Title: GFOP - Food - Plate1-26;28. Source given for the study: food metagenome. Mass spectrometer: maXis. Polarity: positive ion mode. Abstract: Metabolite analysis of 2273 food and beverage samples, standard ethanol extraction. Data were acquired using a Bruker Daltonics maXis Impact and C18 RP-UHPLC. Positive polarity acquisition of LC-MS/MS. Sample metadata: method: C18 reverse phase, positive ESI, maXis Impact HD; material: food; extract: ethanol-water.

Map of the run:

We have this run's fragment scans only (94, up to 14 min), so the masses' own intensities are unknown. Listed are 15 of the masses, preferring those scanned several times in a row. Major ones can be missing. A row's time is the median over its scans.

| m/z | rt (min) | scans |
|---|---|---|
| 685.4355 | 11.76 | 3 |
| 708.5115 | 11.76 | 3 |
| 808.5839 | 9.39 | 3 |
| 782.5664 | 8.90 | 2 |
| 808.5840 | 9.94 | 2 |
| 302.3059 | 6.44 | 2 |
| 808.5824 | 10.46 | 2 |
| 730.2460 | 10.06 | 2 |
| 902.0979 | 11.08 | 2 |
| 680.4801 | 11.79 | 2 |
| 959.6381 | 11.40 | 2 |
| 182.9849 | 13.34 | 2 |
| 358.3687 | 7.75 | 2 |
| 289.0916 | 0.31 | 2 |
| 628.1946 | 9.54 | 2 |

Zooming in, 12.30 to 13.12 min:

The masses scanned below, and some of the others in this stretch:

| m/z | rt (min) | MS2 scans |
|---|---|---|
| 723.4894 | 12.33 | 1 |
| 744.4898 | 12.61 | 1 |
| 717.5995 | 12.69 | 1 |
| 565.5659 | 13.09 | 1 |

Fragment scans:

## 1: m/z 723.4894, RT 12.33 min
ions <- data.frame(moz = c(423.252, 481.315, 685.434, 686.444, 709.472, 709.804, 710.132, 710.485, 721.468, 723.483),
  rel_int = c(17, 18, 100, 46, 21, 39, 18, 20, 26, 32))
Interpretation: Best ion formula, uncertain: C39H73NaO8P+. This scan alone may not settle the call. Some main peaks are unassigned, so the spectrum may be mixed.

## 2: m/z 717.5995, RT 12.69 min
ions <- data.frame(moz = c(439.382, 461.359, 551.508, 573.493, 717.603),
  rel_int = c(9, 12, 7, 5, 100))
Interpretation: Best ion formula, uncertain: C43H82NaO6+. This scan alone may not settle the call.

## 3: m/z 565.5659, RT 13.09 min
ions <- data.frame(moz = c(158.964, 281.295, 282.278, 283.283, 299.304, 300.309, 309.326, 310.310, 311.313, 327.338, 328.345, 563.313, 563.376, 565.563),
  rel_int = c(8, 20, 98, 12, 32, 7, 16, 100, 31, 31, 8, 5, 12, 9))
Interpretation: [M+H]+ of C36H72N2O2; a weak lead is N-[2-(hexadecanoylamino)ethyl]octadecanamide, CCCCCCCCCCCCCCCCCC(=O)NCCNC(=O)CCCCCCCCCCCCCCC or something close to it. Class: Fatty Acyls.
Peak assignments: 565.563: precursor | 327.338: C20H43N2O+ | 310.310: C20H40NO+ | 309.326: C20H41N2+ | 299.304: C18H39N2O+ | 282.278: C18H36NO+ | 281.295: C18H37N2+

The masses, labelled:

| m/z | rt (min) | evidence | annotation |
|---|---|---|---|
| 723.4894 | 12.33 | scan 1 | tentatively C39H73NaO8P+ (the spectrum may be mixed) |
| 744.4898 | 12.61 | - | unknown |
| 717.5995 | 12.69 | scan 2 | tentatively C43H82NaO6+ |
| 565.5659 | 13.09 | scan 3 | tentatively N-[2-(hexadecanoylamino)ethyl]octadecanamide or an isomer, C36H72N2O2 [M+H]+, usually a lab contaminant |